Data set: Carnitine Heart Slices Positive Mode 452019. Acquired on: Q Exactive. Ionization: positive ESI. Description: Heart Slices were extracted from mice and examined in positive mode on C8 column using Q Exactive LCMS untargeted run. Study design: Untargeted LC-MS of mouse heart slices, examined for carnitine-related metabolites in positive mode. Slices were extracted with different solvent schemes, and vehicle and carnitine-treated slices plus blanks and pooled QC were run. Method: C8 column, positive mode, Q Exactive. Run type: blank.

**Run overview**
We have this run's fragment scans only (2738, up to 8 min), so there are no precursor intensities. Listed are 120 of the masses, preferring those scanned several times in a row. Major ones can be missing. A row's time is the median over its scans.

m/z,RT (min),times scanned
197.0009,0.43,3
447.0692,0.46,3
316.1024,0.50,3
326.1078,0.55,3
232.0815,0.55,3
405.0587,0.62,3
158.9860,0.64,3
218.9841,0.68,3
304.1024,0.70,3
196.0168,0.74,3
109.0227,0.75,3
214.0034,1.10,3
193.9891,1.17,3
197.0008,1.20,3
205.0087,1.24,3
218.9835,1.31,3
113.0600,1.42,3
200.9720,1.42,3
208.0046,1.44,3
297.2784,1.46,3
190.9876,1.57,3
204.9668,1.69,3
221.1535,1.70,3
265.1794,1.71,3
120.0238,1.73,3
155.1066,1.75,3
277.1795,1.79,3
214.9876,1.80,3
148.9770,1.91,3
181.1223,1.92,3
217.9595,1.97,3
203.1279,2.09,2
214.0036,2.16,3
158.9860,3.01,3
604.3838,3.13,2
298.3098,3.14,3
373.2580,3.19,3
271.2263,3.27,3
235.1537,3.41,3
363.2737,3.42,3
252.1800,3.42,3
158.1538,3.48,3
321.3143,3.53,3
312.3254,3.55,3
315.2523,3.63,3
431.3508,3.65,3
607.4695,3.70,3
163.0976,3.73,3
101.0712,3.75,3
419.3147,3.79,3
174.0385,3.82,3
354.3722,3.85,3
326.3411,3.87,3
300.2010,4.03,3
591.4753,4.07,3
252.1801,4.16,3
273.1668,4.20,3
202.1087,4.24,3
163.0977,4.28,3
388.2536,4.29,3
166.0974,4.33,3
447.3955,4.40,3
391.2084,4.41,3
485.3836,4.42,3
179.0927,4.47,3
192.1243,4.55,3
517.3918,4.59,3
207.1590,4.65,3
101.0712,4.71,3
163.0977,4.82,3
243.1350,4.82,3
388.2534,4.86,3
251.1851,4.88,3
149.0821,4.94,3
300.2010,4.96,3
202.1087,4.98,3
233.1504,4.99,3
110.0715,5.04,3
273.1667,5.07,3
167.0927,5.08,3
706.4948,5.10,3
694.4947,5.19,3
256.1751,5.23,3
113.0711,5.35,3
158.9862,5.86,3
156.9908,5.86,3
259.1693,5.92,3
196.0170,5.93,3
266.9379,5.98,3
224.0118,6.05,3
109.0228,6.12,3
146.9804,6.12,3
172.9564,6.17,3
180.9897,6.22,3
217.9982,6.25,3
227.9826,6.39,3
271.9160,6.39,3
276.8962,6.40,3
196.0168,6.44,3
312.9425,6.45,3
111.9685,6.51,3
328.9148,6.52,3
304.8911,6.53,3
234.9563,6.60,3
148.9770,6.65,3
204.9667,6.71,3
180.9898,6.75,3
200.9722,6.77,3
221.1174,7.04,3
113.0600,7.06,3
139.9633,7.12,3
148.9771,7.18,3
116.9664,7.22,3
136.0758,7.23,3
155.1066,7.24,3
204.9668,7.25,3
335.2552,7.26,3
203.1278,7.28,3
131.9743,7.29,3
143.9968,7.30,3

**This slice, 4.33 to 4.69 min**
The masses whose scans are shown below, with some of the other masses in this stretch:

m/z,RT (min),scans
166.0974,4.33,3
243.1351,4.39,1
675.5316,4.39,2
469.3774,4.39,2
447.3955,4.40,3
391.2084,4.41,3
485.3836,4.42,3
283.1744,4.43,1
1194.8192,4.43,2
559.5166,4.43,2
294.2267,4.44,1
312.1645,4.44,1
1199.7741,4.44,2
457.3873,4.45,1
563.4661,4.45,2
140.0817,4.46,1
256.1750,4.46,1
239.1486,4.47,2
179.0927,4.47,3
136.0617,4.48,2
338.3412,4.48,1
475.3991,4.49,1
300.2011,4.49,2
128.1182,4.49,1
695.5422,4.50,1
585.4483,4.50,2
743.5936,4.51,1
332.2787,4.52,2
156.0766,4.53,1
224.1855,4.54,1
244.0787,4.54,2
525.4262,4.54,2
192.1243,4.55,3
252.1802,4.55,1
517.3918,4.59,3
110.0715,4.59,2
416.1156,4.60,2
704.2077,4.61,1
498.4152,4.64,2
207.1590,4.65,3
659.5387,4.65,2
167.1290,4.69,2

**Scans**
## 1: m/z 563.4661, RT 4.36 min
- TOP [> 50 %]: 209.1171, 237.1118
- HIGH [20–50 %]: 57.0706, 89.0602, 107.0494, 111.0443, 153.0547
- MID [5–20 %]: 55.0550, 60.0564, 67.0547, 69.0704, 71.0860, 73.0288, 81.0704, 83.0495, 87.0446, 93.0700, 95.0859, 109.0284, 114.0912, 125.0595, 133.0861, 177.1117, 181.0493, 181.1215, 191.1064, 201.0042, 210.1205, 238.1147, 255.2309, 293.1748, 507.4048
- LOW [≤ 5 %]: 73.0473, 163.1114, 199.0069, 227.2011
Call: Ion formula probably C35H63O5+. Confidence 0.57.
Peaks: m/z 507.4048 C31H55O5+ (loss of C4H8); m/z 293.1748 C17H25O4+; m/z 237.1118 C13H17O4+; m/z 209.1171 C12H17O3+; m/z 191.1064 C12H15O2+; m/z 181.0493 C9H9O4+; m/z 153.0547 C8H9O3+; m/z 125.0595 C7H9O2+; m/z 111.0443 C6H7O2+; m/z 109.0284 C6H5O2+; m/z 107.0494 C7H7O+; m/z 95.0859 C7H11+; m/z 93.0700 C7H9+; m/z 87.0446 C4H7O2+; m/z 83.0495 C5H7O+; m/z 81.0704 C6H9+; m/z 73.0288 C3H5O2+; m/z 71.0860 C5H11+; m/z 69.0704 C5H9+; m/z 67.0547 C5H7+; m/z 57.0706 C4H9+; m/z 55.0550 C4H7+

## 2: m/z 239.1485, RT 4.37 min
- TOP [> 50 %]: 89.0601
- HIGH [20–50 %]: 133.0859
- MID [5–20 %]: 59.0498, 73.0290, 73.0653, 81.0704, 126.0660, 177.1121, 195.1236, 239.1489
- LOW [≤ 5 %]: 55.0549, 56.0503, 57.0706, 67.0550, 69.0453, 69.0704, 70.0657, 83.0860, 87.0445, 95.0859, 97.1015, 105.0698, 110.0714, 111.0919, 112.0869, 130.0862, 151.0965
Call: [M+H]+ of C10H22O6, probably pentaethylene glycol, OCCOCCOCCOCCOCCO. Confidence 0.76.
Chance of each structure for C10H22O6 [M+H]+: pentaethylene glycol, OCCOCCOCCOCCOCCO 0.76; other 0.24
Peaks: m/z 239.1489 C10H23O6+ precursor; m/z 195.1236 C8H19O5+ (loss of C2H4O); m/z 177.1121 C8H17O4+ (*CCOCCOCCOCCO); m/z 151.0965 C6H15O4+ (*OCCOCCOCCO); m/z 133.0859 C6H13O3+ (*CCOCCOCCO); m/z 89.0601 C4H9O2+ (*CCOCCO); m/z 81.0704 C6H9+; m/z 73.0653 C4H9O+; m/z 73.0290 C3H5O2+; m/z 67.0550 C5H7+; m/z 59.0498 C3H7O+; m/z 57.0706 C4H9+

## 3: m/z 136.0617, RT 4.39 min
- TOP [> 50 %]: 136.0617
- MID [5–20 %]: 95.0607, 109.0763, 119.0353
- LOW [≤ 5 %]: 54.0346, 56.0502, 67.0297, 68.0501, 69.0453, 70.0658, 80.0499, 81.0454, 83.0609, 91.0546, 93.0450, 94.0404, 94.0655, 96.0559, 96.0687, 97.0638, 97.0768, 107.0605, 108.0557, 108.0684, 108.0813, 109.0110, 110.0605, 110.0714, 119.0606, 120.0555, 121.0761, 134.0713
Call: Composition C5H6N5+; not identified further.

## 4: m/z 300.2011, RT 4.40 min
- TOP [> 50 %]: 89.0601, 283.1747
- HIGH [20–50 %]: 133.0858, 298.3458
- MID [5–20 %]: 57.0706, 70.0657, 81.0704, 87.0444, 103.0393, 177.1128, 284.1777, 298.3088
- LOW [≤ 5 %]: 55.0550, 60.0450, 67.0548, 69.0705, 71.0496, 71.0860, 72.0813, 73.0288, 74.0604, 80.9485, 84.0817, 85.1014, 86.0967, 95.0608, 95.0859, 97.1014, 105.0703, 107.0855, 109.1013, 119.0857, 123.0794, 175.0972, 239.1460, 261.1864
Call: Likely Hexaethylene glycol, OCCOCCOCCOCCOCCOCCO or a close isomer (C12H26O7, [M+NH4]+). Confidence 0.77. Class: Organooxygen compounds.
Chance of each structure for C12H26O7 [M+NH4]+: Hexaethylene glycol, OCCOCCOCCOCCOCCOCCO 0.43; other 0.57
Peaks: m/z 283.1747 C12H27O7+ (loss of NH3); m/z 133.0858 C6H13O3+; m/z 103.0393 C4H7O3+; m/z 95.0859 C7H11+; m/z 89.0601 C4H9O2+; m/z 87.0444 C4H7O2+; m/z 81.0704 C6H9+; m/z 69.0705 C5H9+; m/z 57.0706 C4H9+

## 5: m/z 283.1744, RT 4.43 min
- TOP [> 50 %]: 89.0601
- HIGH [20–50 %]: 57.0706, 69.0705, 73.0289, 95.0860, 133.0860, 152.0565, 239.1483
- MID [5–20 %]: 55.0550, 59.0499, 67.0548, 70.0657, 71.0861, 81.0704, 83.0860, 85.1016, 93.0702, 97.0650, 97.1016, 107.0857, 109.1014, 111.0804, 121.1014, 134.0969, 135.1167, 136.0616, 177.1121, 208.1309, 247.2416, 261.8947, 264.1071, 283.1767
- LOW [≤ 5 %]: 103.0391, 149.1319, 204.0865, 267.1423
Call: Comes out with scan 4, and together they fit one molecule, C12H26O7, as [M+NH4]+ there and [M+H]+ here. Likely Hexaethylene glycol, OCCOCCOCCOCCOCCOCCO or a close isomer (C12H26O7, [M+H]+). Confidence 0.88.
Chance of each structure for C12H26O7 [M+H]+: Hexaethylene glycol, OCCOCCOCCOCCOCCOCCO 0.45; other 0.55
Peaks: m/z 283.1767 C12H27O7+ precursor; m/z 239.1483 C10H23O6+ (loss of C2H4O); m/z 177.1121 C8H17O4+; m/z 135.1167 C10H15+; m/z 133.0860 C6H13O3+; m/z 121.1014 C9H13+; m/z 111.0804 C7H11O+; m/z 109.1014 C8H13+; m/z 107.0857 C8H11+; m/z 97.1016 C7H13+; m/z 97.0650 C6H9O+; m/z 95.0860 C7H11+; m/z 93.0702 C7H9+; m/z 89.0601 C4H9O2+; m/z 85.1016 C6H13+; m/z 83.0860 C6H11+; m/z 81.0704 C6H9+; m/z 73.0289 C3H5O2+; m/z 71.0861 C5H11+; m/z 69.0705 C5H9+; m/z 67.0548 C5H7+; m/z 59.0499 C3H7O+; m/z 57.0706 C4H9+; m/z 55.0550 C4H7+

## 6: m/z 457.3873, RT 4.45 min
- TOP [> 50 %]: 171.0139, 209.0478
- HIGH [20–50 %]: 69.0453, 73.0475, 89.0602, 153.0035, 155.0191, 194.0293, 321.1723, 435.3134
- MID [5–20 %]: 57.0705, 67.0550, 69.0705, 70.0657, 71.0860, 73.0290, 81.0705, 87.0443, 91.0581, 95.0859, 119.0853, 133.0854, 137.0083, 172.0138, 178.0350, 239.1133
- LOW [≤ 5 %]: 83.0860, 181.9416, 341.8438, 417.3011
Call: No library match. Formula: undetermined. Fragments with one fitting formula: 119.0853 C9H11+, 95.0859 C7H11+, 89.0602 C4H9O2+, 87.0443 C4H7O2+, 81.0705 C6H9+, 73.0290 C3H5O2+, 71.0860 C5H11+, 70.0657 C4H8N+, 69.0705 C5H9+, 69.0453 C3H5N2+, 57.0705 C4H9+. Often a marker: 89.0602 (polyethylene glycol unit); isomers are possible.

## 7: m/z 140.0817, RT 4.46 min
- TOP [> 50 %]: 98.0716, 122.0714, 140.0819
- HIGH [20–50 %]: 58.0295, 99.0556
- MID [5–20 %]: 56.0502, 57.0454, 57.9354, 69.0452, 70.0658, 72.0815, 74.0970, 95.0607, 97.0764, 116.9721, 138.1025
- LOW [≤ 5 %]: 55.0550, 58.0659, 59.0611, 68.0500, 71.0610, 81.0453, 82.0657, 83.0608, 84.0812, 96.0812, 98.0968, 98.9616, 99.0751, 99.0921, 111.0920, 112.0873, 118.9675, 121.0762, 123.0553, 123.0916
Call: Likely formula C6H9N3O ([M+H]+, ion C6H10N3O+). Confidence 0.86.
Peaks: m/z 140.0819 C6H10N3O+ precursor; m/z 122.0714 C6H8N3+ (loss of H2O); m/z 112.0873 C5H10N3+ (loss of CO); m/z 99.0556 C4H7N2O+ (loss of C2H3N); m/z 98.0716 C4H8N3+ (loss of C2H2O); m/z 97.0764 C5H9N2+ (loss of HNCO); m/z 95.0607 C5H7N2+ (loss of CH3NO); m/z 83.0608 C4H7N2+ (loss of C2H3NO); m/z 82.0657 C5H8N+ (loss of CH2N2O); m/z 72.0815 C4H10N+ (loss of C2N2O); m/z 71.0610 C3H7N2+ (loss of C3H3NO); m/z 70.0658 C4H8N+ (loss of C2H2N2O); m/z 69.0452 C3H5N2+ (loss of C3H5NO); m/z 59.0611 C2H7N2+ (loss of C4H3NO); m/z 58.0659 C3H8N+ (loss of C3H2N2O); m/z 58.0295 C2H4NO+ (loss of C4H6N2); m/z 57.0454 C2H5N2+ (loss of C4H5NO); m/z 56.0502 C3H6N+ (loss of C3H4N2O); m/z 55.0550 C4H7+ (loss of C2H3N3O)

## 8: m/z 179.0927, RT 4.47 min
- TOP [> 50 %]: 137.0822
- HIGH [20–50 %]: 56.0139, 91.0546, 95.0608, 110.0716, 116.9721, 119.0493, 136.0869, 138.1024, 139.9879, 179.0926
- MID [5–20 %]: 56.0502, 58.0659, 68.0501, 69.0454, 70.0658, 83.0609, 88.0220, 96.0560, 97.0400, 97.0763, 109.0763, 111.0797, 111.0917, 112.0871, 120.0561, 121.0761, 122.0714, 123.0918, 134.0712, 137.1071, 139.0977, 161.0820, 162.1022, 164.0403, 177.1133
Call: Composition C8H11N4O+; not identified further. Confidence 0.97.
Peaks: m/z 179.0926 C8H11N4O+ precursor; m/z 161.0820 C8H9N4+ (loss of H2O); m/z 137.0822 C6H9N4+ (loss of C2H2O); m/z 136.0869 C7H10N3+ (loss of HNCO); m/z 134.0712 C7H8N3+ (loss of CH3NO); m/z 123.0918 C7H11N2+ (loss of CN2O); m/z 122.0714 C6H8N3+ (loss of C2H3NO); m/z 121.0761 C7H9N2+ (loss of CH2N2O); m/z 120.0561 C6H6N3+ (loss of C2H5NO); m/z 112.0871 C5H10N3+ (loss of C3HNO); m/z 111.0917 C6H11N2+ (loss of C2N2O); m/z 110.0716 C5H8N3+ (loss of C3H3NO); m/z 109.0763 C6H9N2+ (loss of C2H2N2O); m/z 97.0763 C5H9N2+ (loss of C3H2N2O); m/z 97.0400 C4H5N2O+ (loss of C4H6N2); m/z 96.0560 C4H6N3+ (loss of C4H5NO); m/z 95.0608 C5H7N2+ (loss of C3H4N2O); m/z 83.0609 C4H7N2+ (loss of C4H4N2O); m/z 70.0658 C4H8N+; m/z 69.0454 C3H5N2+; m/z 68.0501 C4H6N+; m/z 58.0659 C3H8N+; m/z 56.0502 C3H6N+; m/z 56.0139 C2H2NO+

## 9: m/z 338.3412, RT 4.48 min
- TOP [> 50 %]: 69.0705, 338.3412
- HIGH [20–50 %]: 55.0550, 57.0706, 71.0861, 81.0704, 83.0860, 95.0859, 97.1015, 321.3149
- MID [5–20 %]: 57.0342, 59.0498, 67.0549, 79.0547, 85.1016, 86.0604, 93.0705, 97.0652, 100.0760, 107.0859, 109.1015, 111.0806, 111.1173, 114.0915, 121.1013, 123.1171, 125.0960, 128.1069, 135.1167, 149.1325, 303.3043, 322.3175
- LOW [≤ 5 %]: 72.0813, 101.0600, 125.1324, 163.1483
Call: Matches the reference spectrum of FA 22:1 amide: C22H43NO, ion [M+H]+.
Peaks: m/z 338.3412 C22H44NO+ precursor; m/z 321.3149 C22H41O+ (loss of NH3); m/z 303.3043 C22H39+ (loss of H2O + NH3); m/z 163.1483 C12H19+; m/z 149.1325 C11H17+; m/z 135.1167 C10H15+; m/z 128.1069 C7H14NO+; m/z 125.1324 C9H17+; m/z 125.0960 C8H13O+; m/z 123.1171 C9H15+; m/z 121.1013 C9H13+; m/z 114.0915 C6H12NO+; m/z 111.1173 C8H15+; m/z 111.0806 C7H11O+; m/z 109.1015 C8H13+; m/z 107.0859 C8H11+; m/z 100.0760 C5H10NO+; m/z 97.1015 C7H13+; m/z 97.0652 C6H9O+; m/z 95.0859 C7H11+; m/z 93.0705 C7H9+; m/z 86.0604 C4H8NO+; m/z 85.1016 C6H13+; m/z 83.0860 C6H11+; m/z 81.0704 C6H9+; m/z 79.0547 C6H7+; m/z 71.0861 C5H11+; m/z 69.0705 C5H9+; m/z 67.0549 C5H7+; m/z 57.0706 C4H9+; m/z 55.0550 C4H7+

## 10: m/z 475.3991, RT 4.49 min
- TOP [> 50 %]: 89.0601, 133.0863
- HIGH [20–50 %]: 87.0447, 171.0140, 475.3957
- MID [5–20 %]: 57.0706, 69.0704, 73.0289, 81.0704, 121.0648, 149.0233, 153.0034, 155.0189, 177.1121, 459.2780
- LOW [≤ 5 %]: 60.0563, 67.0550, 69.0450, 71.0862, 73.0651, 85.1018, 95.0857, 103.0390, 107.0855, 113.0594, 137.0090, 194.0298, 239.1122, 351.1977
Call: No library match. Candidate ion formulas, none certain: C27H55O6+, score 0.61. The first would be C27H54O6 as [M+H]+. Assuming C27H55O6+: fragment formulas: 121.0648 C8H9O+, 113.0594 C6H9O2+, 107.0855 C8H11+, 95.0857 C7H11+, 87.0447 C4H7O2+, 81.0704 C6H9+, 73.0289 C3H5O2+, 69.0704 C5H9+, 67.0550 C5H7+, 57.0706 C4H9+.

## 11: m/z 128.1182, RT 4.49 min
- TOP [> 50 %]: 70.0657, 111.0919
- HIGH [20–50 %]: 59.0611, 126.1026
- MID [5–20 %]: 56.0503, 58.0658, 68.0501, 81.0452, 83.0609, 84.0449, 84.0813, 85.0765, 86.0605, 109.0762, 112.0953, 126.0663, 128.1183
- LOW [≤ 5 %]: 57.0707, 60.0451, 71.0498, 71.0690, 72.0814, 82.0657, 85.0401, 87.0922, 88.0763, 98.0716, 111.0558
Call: Composition C6H14N3+; not identified further. Confidence 0.99.
Peaks: m/z 128.1183 C6H14N3+ precursor; m/z 111.0919 C6H11N2+ (loss of NH3); m/z 85.0765 C4H9N2+ (loss of C2H5N); m/z 84.0813 C5H10N+ (loss of CH4N2); m/z 83.0609 C4H7N2+ (loss of C2H7N); m/z 82.0657 C5H8N+ (loss of CH6N2); m/z 72.0814 C4H10N+ (loss of C2H4N2); m/z 70.0657 C4H8N+ (loss of C2H6N2); m/z 68.0501 C4H6N+ (loss of C2H8N2); m/z 59.0611 C2H7N2+ (loss of C4H7N); m/z 58.0658 C3H8N+ (loss of C3H6N2); m/z 56.0503 C3H6N+ (loss of C3H8N2)

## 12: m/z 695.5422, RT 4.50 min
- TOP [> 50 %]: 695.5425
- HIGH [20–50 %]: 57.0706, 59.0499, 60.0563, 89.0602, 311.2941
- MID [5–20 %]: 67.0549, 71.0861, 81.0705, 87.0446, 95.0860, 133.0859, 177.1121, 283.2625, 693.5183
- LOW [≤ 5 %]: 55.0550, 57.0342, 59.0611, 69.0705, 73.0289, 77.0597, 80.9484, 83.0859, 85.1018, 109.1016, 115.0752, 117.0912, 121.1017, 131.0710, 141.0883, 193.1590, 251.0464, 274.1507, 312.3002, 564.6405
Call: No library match. Formula: undetermined. Fragments with one fitting formula: 133.0859 C6H13O3+, 131.0710 C6H11O3+, 121.1017 C9H13+, 117.0912 C6H13O2+, 115.0752 C6H11O2+, 109.1016 C8H13+, 95.0860 C7H11+, 89.0602 C4H9O2+, 87.0446 C4H7O2+, 85.1018 C6H13+, 83.0859 C6H11+, 81.0705 C6H9+, 77.0597 C3H9O2+, 73.0289 C3H5O2+, 71.0861 C5H11+, 69.0705 C5H9+, 67.0549 C5H7+, 59.0611 C2H7N2+, 57.0342 C3H5O+. Often a marker: 133.0859 (polyethylene glycol unit), 89.0602 (polyethylene glycol unit); isomers are possible.

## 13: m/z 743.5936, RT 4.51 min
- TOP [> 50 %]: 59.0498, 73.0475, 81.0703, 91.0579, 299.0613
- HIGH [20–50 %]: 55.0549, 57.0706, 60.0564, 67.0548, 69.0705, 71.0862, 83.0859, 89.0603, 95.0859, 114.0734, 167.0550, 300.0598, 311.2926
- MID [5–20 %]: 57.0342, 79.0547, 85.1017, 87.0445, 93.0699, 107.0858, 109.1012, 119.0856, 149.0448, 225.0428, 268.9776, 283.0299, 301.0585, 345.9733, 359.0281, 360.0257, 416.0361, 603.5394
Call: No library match. Formula: undetermined. Fragments with one fitting formula: 149.0448 C5H9O5+, 119.0856 C9H11+, 109.1012 C8H13+, 107.0858 C8H11+, 95.0859 C7H11+, 93.0699 C7H9+, 89.0603 C4H9O2+, 87.0445 C4H7O2+, 85.1017 C6H13+, 83.0859 C6H11+, 81.0703 C6H9+, 79.0547 C6H7+, 71.0862 C5H11+, 69.0705 C5H9+, 67.0548 C5H7+, 59.0498 C3H7O+, 57.0706 C4H9+, 57.0342 C3H5O+, 55.0549 C4H7+. Often a marker: 89.0603 (polyethylene glycol unit); isomers are possible.

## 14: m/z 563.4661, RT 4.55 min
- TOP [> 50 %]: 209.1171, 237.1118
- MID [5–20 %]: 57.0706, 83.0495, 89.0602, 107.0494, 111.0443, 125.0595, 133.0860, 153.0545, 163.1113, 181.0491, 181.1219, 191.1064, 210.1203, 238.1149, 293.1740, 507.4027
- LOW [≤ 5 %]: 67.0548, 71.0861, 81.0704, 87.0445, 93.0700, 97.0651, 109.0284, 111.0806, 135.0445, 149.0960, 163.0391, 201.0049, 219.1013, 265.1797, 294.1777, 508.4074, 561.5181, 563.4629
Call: Likely formula C35H62O5 ([M+H]+, ion C35H63O5+). Confidence 0.93.
Peaks: m/z 563.4629 C35H63O5+ precursor; m/z 293.1740 C17H25O4+; m/z 237.1118 C13H17O4+; m/z 209.1171 C12H17O3+; m/z 191.1064 C12H15O2+; m/z 181.1219 C11H17O2+; m/z 181.0491 C9H9O4+; m/z 163.1113 C11H15O+; m/z 153.0545 C8H9O3+; m/z 125.0595 C7H9O2+; m/z 111.0443 C6H7O2+; m/z 107.0494 C7H7O+; m/z 83.0495 C5H7O+; m/z 57.0706 C4H9+

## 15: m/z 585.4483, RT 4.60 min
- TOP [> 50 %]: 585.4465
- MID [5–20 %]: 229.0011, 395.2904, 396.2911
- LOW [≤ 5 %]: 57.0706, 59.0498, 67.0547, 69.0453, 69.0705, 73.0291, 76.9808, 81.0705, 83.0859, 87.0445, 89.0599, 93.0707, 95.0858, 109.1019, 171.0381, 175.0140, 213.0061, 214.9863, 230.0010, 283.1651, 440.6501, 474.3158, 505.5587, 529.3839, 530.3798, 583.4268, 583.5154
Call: Comes out with scan 14, and the two masses fit one molecule, C35H62O5, as [M+H]+ there and [M+Na]+ here. That would make the ion C35H62NaO5+.

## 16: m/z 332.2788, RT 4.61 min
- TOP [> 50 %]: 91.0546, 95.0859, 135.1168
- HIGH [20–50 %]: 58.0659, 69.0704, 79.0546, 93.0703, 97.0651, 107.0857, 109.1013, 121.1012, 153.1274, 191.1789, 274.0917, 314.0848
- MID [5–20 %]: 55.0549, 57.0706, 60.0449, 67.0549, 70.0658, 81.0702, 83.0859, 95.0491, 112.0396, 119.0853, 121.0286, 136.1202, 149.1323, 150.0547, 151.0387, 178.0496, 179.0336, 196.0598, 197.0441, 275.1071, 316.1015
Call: Composition C18H38NO4+; not identified further. Confidence 0.91.
Peaks: m/z 153.1274 C10H17O+; m/z 149.1323 C11H17+; m/z 135.1168 C10H15+; m/z 121.1012 C9H13+; m/z 119.0853 C9H11+; m/z 109.1013 C8H13+; m/z 107.0857 C8H11+; m/z 97.0651 C6H9O+; m/z 95.0859 C7H11+; m/z 95.0491 C6H7O+; m/z 93.0703 C7H9+; m/z 91.0546 C7H7+; m/z 83.0859 C6H11+; m/z 81.0702 C6H9+; m/z 79.0546 C6H7+; m/z 69.0704 C5H9+; m/z 67.0549 C5H7+; m/z 57.0706 C4H9+; m/z 55.0549 C4H7+

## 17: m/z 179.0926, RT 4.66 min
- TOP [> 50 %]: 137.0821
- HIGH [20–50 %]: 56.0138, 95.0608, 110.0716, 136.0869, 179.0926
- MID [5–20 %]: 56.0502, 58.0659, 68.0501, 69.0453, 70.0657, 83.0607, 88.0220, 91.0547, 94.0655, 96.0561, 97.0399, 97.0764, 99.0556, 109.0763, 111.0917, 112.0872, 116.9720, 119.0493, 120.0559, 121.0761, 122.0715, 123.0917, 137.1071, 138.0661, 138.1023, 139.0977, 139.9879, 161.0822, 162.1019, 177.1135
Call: Composition C8H11N4O+; not identified further. Confidence 0.97.
Peaks: m/z 179.0926 C8H11N4O+ precursor; m/z 161.0822 C8H9N4+ (loss of H2O); m/z 138.0661 C6H8N3O+ (loss of C2H3N); m/z 137.0821 C6H9N4+ (loss of C2H2O); m/z 136.0869 C7H10N3+ (loss of HNCO); m/z 123.0917 C7H11N2+ (loss of CN2O); m/z 122.0715 C6H8N3+ (loss of C2H3NO); m/z 121.0761 C7H9N2+ (loss of CH2N2O); m/z 120.0559 C6H6N3+ (loss of C2H5NO); m/z 112.0872 C5H10N3+ (loss of C3HNO); m/z 111.0917 C6H11N2+ (loss of C2N2O); m/z 110.0716 C5H8N3+ (loss of C3H3NO); m/z 109.0763 C6H9N2+ (loss of C2H2N2O); m/z 99.0556 C4H7N2O+ (loss of C4H4N2); m/z 97.0764 C5H9N2+ (loss of C3H2N2O); m/z 97.0399 C4H5N2O+ (loss of C4H6N2); m/z 96.0561 C4H6N3+ (loss of C4H5NO); m/z 95.0608 C5H7N2+ (loss of C3H4N2O); m/z 94.0655 C6H8N+ (loss of C2H3N3O); m/z 83.0607 C4H7N2+ (loss of C4H4N2O); m/z 70.0657 C4H8N+; m/z 69.0453 C3H5N2+; m/z 68.0501 C4H6N+; m/z 58.0659 C3H8N+; m/z 56.0502 C3H6N+; m/z 56.0138 C2H2NO+

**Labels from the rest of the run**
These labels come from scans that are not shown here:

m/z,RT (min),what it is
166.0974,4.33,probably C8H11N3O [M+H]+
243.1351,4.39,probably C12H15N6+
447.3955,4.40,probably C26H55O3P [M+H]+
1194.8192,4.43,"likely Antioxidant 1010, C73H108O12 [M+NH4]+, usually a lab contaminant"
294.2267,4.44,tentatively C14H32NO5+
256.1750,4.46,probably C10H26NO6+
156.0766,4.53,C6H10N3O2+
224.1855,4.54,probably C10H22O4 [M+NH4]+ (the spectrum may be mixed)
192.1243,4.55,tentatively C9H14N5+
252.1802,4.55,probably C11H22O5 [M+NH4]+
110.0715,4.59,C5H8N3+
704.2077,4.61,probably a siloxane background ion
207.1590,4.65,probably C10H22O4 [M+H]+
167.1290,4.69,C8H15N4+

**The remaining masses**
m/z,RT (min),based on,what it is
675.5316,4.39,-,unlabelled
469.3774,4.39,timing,probably [M+Na]+ of the molecule that gives 447.3955 (C26H55O3P)
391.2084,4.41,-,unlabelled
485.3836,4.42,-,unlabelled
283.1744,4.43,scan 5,"likely Hexaethylene glycol or an isomer, C12H26O7 [M+H]+, usually a lab contaminant"
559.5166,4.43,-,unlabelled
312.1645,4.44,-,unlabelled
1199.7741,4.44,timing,"probably [M+Na]+ of the molecule that gives 1194.8192 (likely Antioxidant 1010), usually a lab contaminant"
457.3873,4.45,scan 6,unlabelled
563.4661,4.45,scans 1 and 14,probably C35H62O5 [M+H]+
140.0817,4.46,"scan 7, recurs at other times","probably C6H9N3O [M+H]+ (perhaps background, or a peak's tail)"
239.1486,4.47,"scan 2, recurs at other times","likely pentaethylene glycol, C10H22O6 [M+H]+, usually a lab contaminant (perhaps background, or a peak's tail)"
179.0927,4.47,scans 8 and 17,C8H11N4O+
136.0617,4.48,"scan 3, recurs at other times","probably C5H6N5+ (perhaps background, or a peak's tail)"
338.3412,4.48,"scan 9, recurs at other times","putatively FA 22:1 amide, C22H43NO [M+H]+, usually a lab contaminant (perhaps background, or a peak's tail)"
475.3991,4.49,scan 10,unlabelled
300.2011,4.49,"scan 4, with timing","probably [M+NH4]+ of the molecule that gives 283.1744 (likely Hexaethylene glycol or an isomer), usually a lab contaminant"
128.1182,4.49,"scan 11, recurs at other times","C6H14N3+ (perhaps background, or a peak's tail)"
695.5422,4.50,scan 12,unlabelled
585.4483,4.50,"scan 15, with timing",probably [M+Na]+ of the molecule that gives 563.4661 (C35H62O5)
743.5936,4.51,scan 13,unlabelled
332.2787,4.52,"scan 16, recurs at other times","C18H38NO4+ (perhaps background, or a peak's tail)"
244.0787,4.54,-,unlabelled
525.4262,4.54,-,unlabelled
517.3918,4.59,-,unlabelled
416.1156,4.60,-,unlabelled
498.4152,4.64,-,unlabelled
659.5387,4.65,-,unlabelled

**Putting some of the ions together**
- At 4.40 min, 2 masses probably come from one molecule, C26H55O3P: 447.3955 [M+H]+ and 469.3774 [M+Na]+.
- At 4.43 min, 2 masses probably come from one molecule, likely Hexaethylene glycol or an isomer (C12H26O7), usually a lab contaminant: 283.1744 [M+H]+ and 300.2011 [M+NH4]+.
- At 4.43 min, 2 masses probably come from one molecule, likely Antioxidant 1010 (C73H108O12), usually a lab contaminant: 1194.8192 [M+NH4]+ and 1199.7741 [M+Na]+.
- At 4.45 min, 2 masses probably come from one molecule, C35H62O5: 563.4661 [M+H]+ and 585.4483 [M+Na]+.